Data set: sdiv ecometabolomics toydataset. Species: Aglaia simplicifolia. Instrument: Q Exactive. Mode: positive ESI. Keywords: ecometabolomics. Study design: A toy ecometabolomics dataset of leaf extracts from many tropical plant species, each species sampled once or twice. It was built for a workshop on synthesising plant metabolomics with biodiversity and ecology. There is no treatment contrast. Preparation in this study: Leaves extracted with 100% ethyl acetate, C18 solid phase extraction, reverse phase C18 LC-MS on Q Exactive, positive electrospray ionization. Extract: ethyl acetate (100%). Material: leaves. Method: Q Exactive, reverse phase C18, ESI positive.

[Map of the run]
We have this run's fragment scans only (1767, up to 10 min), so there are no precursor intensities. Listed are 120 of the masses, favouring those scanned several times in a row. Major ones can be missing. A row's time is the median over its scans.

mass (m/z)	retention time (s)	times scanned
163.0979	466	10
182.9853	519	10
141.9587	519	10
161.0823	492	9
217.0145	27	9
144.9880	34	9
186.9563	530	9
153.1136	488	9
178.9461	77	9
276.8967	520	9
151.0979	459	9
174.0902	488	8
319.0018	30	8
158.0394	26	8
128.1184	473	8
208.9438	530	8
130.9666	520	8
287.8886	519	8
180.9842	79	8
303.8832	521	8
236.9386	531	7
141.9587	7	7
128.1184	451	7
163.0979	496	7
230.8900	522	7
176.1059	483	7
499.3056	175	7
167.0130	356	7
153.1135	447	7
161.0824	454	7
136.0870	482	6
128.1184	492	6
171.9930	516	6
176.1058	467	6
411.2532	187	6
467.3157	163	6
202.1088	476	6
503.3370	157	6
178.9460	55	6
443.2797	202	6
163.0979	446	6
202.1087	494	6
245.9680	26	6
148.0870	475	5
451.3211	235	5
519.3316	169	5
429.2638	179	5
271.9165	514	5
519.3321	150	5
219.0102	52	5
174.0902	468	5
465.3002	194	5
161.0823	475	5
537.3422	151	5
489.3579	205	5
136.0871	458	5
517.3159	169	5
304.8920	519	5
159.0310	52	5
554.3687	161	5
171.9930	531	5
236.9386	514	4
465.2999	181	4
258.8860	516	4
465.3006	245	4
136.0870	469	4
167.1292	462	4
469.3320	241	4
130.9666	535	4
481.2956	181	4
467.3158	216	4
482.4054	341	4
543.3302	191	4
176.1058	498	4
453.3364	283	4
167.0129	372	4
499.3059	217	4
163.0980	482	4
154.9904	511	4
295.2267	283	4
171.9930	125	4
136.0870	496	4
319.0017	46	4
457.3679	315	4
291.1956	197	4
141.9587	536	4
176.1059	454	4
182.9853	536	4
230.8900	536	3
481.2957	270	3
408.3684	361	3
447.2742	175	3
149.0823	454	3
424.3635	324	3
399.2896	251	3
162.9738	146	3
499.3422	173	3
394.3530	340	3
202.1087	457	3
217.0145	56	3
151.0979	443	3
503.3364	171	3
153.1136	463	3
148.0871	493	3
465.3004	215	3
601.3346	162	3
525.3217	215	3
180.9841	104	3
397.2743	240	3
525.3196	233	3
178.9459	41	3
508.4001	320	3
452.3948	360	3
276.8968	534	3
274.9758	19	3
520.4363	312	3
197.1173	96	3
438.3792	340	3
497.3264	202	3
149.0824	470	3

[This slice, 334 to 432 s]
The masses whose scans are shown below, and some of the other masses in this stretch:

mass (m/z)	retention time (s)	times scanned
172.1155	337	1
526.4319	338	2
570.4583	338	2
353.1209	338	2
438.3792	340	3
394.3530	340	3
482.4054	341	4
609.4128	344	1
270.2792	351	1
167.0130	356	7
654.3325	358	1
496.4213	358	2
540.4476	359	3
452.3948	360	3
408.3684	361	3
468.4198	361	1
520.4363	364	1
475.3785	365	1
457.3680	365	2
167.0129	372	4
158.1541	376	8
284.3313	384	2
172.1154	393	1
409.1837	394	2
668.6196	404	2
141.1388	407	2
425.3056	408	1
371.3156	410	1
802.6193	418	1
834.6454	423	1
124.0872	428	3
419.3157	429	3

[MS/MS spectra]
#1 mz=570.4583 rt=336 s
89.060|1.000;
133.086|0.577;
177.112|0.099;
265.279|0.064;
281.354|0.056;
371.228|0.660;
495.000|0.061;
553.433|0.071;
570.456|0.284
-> C29H64NO9+; most likely C29H60O9 as [M+NH4]+. No structure assigned. Class: Organooxygen compounds.
Candidates for C29H60O9 [M+NH4]+, with the chance of each: CCCCCCCCCCCC(C)OCCOCCOCCOCCOCCOCCOCCOCCO 0.26 | CCCCCCCCCCCCCOCCOCCOCCOCCOCCOCCOCCOCCO 0.14 | CCCCCCCCCCC(CC)OCCOCCOCCOCCOCCOCCOCCOCCO (in silico) 0.04 | CCCCCCC(CCCCCC)OCCOCCOCCOCCOCCOCCOCCOCCO (in silico) 0.03 | something else 0.53
Annotated peaks: 570.456 C29H64NO9+ precursor | 553.433 C29H61O9+ | 371.228 C16H35O9+ | 177.112 C8H17O4+ | 89.060 C4H9O2+

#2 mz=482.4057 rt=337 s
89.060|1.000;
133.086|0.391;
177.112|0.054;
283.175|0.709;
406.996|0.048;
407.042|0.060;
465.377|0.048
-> C25H56NO7+; most likely C25H52O7 as [M+NH4]+. No structure assigned. Class: Organooxygen compounds.
Candidates for C25H52O7 [M+NH4]+, with the chance of each: CCCCCCCCCCCCCOCCOCCOCCOCCOCCOCCO 0.28 | CCCCCCCCCCCC(C)OCCOCCOCCOCCOCCOCCO (in silico) 0.06 | something else 0.66
Annotated peaks: 283.175 C12H27O7+

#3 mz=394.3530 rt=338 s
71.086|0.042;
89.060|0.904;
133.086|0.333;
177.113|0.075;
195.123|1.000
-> C21H48NO5+; most likely C21H44O5 as [M+NH4]+. No structure assigned.
Candidates for C21H44O5 [M+NH4]+, with the chance of each: 2-[2-[2-(2-tridecoxyethoxy)ethoxy]ethoxy]ethanol, CCCCCCCCCCCCCOCCOCCOCCOCCO 0.09 | 2-[2-[2-(2-tridecan-7-yloxyethoxy)ethoxy]ethoxy]ethanol, CCCCCCC(CCCCCC)OCCOCCOCCOCCO 0.06 | CCCCCCCCCCCC(C)OCCOCCOCCOCCO (in silico) 0.04 | something else 0.81
Annotated peaks: 195.123 C8H19O5+ | 71.086 C5H11+

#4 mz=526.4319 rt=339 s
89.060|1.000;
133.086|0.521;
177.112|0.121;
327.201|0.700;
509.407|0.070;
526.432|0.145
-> C27H60NO8+; most likely C27H56O8 as [M+NH4]+. No structure assigned. Class: Organooxygen compounds.
Candidates for C27H56O8 [M+NH4]+, with the chance of each: CCCCCCCCCCCCCOCCOCCOCCOCCOCCOCCOCCO 0.19 | CCCCCCCCCCCC(C)OCCOCCOCCOCCOCCOCCOCCO (in silico) 0.10 | something else 0.71
Annotated peaks: 526.432 C27H60NO8+ precursor | 509.407 C27H57O8+ | 327.201 C14H31O8+

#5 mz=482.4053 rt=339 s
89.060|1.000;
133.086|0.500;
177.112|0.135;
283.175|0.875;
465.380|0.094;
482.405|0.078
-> C25H56NO7+; most likely C25H52O7 as [M+NH4]+. No structure assigned.
Candidates for C25H52O7 [M+NH4]+, with the chance of each: CCCCCCCCCCCCCOCCOCCOCCOCCOCCOCCO 0.28 | CCCCCCCCCCCC(C)OCCOCCOCCOCCOCCOCCO (in silico) 0.06 | something else 0.66
Annotated peaks: 482.405 C25H56NO7+ precursor | 465.380 C25H53O7+ | 283.175 C12H27O7+

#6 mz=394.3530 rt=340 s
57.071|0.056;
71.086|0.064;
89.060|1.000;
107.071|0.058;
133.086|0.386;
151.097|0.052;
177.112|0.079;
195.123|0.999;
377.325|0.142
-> C21H48NO5+; most likely C21H44O5 as [M+NH4]+. No structure assigned.
Annotated peaks: 195.123 C8H19O5+ | 151.097 C6H15O4+ | 107.071 C4H11O3+ | 71.086 C5H11+ | 57.071 C4H9+

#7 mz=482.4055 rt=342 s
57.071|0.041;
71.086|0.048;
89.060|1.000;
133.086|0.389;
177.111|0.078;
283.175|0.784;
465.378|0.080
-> C25H56NO7+; most likely C25H52O7 as [M+NH4]+. No structure assigned.
Candidates for C25H52O7 [M+NH4]+, with the chance of each: CCCCCCCCCCCCCOCCOCCOCCOCCOCCOCCO 0.28 | CCCCCCCCCCCC(C)OCCOCCOCCOCCOCCOCCO (in silico) 0.06 | something else 0.66
Annotated peaks: 283.175 C12H27O7+ | 71.086 C5H11+ | 57.071 C4H9+

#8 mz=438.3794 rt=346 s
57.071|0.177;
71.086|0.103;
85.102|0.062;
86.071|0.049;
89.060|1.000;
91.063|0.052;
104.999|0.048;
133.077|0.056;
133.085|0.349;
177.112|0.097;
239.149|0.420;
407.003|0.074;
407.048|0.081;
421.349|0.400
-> C23H52NO6+; most likely C23H48O6 as [M+NH4]+. No structure assigned.
Annotated peaks: 239.149 C10H23O6+ | 85.102 C6H13+ | 71.086 C5H11+ | 57.071 C4H9+

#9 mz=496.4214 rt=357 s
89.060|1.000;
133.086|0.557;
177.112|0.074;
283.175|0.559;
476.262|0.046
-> C26H58NO7+; most likely C26H54O7 as [M+NH4]+. No structure assigned.
Annotated peaks: 283.175 C12H27O7+

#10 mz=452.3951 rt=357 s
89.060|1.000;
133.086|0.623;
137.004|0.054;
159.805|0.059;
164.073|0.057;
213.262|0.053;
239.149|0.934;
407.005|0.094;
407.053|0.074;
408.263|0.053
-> Likely CCCCCCCCCCCCCCOCCOCCOCCOCCOCCO or a close isomer (C24H50O6, [M+NH4]+). Class: Organooxygen compounds.
Annotated peaks: 239.149 C10H23O6+

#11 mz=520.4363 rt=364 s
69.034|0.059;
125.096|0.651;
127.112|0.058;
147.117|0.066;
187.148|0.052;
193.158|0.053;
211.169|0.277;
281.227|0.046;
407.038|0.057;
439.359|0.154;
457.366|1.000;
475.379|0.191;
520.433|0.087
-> C32H58NO4+; most likely C32H54O4 as [M+NH4]+. No structure assigned.

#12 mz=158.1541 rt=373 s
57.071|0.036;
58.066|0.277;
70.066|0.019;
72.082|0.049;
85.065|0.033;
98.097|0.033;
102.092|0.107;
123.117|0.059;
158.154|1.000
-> Likely 2,2,6,6-Tetramethyl-4-piperidinol, CC1(C)CC(O)CC(C)(C)N1 (C9H19NO, [M+H]+).
Candidates for C9H19NO [M+H]+, with the chance of each: 2,2,6,6-Tetramethyl-4-piperidinol, CC1(C)CC(O)CC(C)(C)N1 0.76 | something else 0.24
Annotated peaks: 158.154 C9H20NO+ precursor | 123.117 C9H15+ | 102.092 C5H12NO+ | 98.097 C6H12N+ | 85.065 C5H9O+ | 72.082 C4H10N+ | 70.066 C4H8N+ | 58.066 C3H8N+ | 57.071 C4H9+

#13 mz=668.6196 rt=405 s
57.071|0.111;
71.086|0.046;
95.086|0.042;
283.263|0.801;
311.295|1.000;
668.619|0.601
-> Best ion formula, uncertain: C41H82NO5+.
Annotated peaks: 668.619 C41H82NO5+ precursor | 311.295 C20H39O2+ | 283.263 C18H35O2+ | 95.086 C7H11+ | 71.086 C5H11+ | 57.071 C4H9+

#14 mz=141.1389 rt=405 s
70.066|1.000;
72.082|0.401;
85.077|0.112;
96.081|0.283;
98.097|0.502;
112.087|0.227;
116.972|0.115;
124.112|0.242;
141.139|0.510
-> Composition C8H17N2+; not identified further.
Annotated peaks: 141.139 C8H17N2+ precursor | 124.112 C8H14N+ | 98.097 C6H12N+ | 96.081 C6H10N+ | 85.077 C4H9N2+ | 72.082 C4H10N+ | 70.066 C4H8N+

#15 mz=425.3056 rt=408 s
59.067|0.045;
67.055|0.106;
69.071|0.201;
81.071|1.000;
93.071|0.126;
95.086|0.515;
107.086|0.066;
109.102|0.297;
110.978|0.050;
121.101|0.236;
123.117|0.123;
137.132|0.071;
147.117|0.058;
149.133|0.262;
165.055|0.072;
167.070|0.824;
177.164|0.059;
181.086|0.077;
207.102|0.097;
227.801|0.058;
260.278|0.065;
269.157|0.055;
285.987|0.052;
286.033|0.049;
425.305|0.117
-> C28H41O3+; most likely C28H40O3 as [M+H]+. No structure assigned. Class: Prenol lipids.
Candidates for C28H40O3 [M+H]+, with the chance of each: COC1=CC(=O)C(C)=C(CC=C(C)CCC=C(C)CCC=C(C)CCC=C(C)C)C1=O 0.45 | COC1=CC(=O)C(CC=C(C)CCC=C(C)CCC=C(C)CCC=C(C)C)=C(C)C1=O (in silico) 0.03 | something else 0.52
Annotated peaks: 425.305 C28H41O3+ precursor | 207.102 C12H15O3+ | 181.086 C10H13O3+ | 177.164 C13H21+ | 167.070 C9H11O3+ | 165.055 C9H9O3+ | 149.133 C11H17+ | 147.117 C11H15+ | 137.132 C10H17+ | 123.117 C9H15+ | 121.101 C9H13+ | 109.102 C8H13+ | 107.086 C8H11+ | 95.086 C7H11+ | 93.071 C7H9+ | 81.071 C6H9+ | 69.071 C5H9+ | 67.055 C5H7+

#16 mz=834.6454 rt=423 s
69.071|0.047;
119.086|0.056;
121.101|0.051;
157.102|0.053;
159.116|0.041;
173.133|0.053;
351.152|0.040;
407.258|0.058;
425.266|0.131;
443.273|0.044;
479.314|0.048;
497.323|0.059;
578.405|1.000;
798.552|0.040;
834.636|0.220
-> Small ions: 173.133 C13H17+, 157.102 C12H13+, 121.101 C9H13+, 119.086 C9H11+. No confident formula. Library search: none.

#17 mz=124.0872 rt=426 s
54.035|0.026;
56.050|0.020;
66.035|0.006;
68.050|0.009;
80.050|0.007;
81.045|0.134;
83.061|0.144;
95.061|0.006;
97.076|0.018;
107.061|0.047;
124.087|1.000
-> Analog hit: 5-methylcytosine | Cc1cnc(=O)[nH]c1N | [M+H]+ | delta -1.9793 | +CH2 -O. That gives C6H9N3 ([M+H]+). The formula is firmer than the structure.
Annotated peaks: 124.087 C6H10N3+ precursor | 107.061 C6H7N2+ | 83.061 C4H7N2+ | 81.045 C4H5N2+ | 80.050 C5H6N+ | 66.035 C4H4N+ | 56.050 C3H6N+ | 54.035 C3H4N+

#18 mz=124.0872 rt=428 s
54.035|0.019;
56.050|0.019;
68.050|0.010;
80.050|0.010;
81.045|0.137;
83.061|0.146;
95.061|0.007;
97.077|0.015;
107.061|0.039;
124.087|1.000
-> Composition C6H10N3+; not identified further.
Annotated peaks: 124.087 C6H10N3+ precursor | 107.061 C6H7N2+ | 97.077 C5H9N2+ | 95.061 C5H7N2+ | 83.061 C4H7N2+ | 81.045 C4H5N2+ | 80.050 C5H6N+ | 68.050 C4H6N+ | 56.050 C3H6N+ | 54.035 C3H4N+

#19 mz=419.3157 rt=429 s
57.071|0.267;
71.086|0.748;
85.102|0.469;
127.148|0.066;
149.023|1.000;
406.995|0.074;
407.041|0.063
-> Ion C26H43O4+; neutral C26H42O4, RDBE 6; structure open.
Annotated peaks: 149.023 C8H5O3+ | 127.148 C9H19+ | 85.102 C6H13+ | 71.086 C5H11+ | 57.071 C4H9+

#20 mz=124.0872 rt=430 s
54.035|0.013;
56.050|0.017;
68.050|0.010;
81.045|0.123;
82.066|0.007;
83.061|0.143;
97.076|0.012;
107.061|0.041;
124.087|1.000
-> Composition C6H10N3+; not identified further.
Annotated peaks: 124.087 C6H10N3+ precursor | 107.061 C6H7N2+ | 97.076 C5H9N2+ | 83.061 C4H7N2+ | 82.066 C5H8N+ | 81.045 C4H5N2+ | 68.050 C4H6N+ | 56.050 C3H6N+ | 54.035 C3H4N+

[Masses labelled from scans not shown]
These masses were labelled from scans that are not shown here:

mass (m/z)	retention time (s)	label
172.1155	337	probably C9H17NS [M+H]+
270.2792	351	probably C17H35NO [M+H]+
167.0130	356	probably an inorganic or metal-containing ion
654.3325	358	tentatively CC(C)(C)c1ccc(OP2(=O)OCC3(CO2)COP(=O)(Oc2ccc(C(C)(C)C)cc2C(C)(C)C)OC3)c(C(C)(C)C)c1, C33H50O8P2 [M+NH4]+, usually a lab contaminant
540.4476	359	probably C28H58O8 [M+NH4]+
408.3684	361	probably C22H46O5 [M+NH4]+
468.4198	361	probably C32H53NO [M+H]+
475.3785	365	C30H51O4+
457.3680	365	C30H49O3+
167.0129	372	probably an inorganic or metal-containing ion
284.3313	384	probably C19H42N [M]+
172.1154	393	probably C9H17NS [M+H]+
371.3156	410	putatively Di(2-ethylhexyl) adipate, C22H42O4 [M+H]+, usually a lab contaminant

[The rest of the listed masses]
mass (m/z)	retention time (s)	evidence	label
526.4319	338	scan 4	probably C27H56O8 [M+NH4]+, in a PEG-type series, so probably a contaminant
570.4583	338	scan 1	probably C29H60O9 [M+NH4]+, in a PEG-type series, so probably a contaminant
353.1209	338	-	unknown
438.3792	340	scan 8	probably C23H48O6 [M+NH4]+, in a PEG-type series, so probably a contaminant
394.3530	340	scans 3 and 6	probably C21H44O5 [M+NH4]+, in a PEG-type series, so probably a contaminant
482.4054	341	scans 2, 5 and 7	probably C25H52O7 [M+NH4]+, in a PEG-type series, so probably a contaminant
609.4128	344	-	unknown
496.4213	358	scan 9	probably C26H54O7 [M+NH4]+
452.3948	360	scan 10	likely CCCCCCCCCCCCCCOCCOCCOCCOCCOCCO or an isomer, C24H50O6 [M+NH4]+, usually a lab contaminant
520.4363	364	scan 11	probably C32H54O4 [M+NH4]+
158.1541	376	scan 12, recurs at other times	likely 2,2,6,6-Tetramethyl-4-piperidinol, C9H19NO [M+H]+, usually a lab contaminant (perhaps background, or a peak's tail)
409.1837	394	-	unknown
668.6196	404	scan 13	tentatively C41H82NO5+
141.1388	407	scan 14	C8H17N2+
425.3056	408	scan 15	probably C28H40O3 [M+H]+
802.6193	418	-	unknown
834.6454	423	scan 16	unknown
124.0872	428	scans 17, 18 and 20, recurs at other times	probably C6H9N3 [M+H]+ (perhaps background, or a peak's tail)
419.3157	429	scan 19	C26H43O4+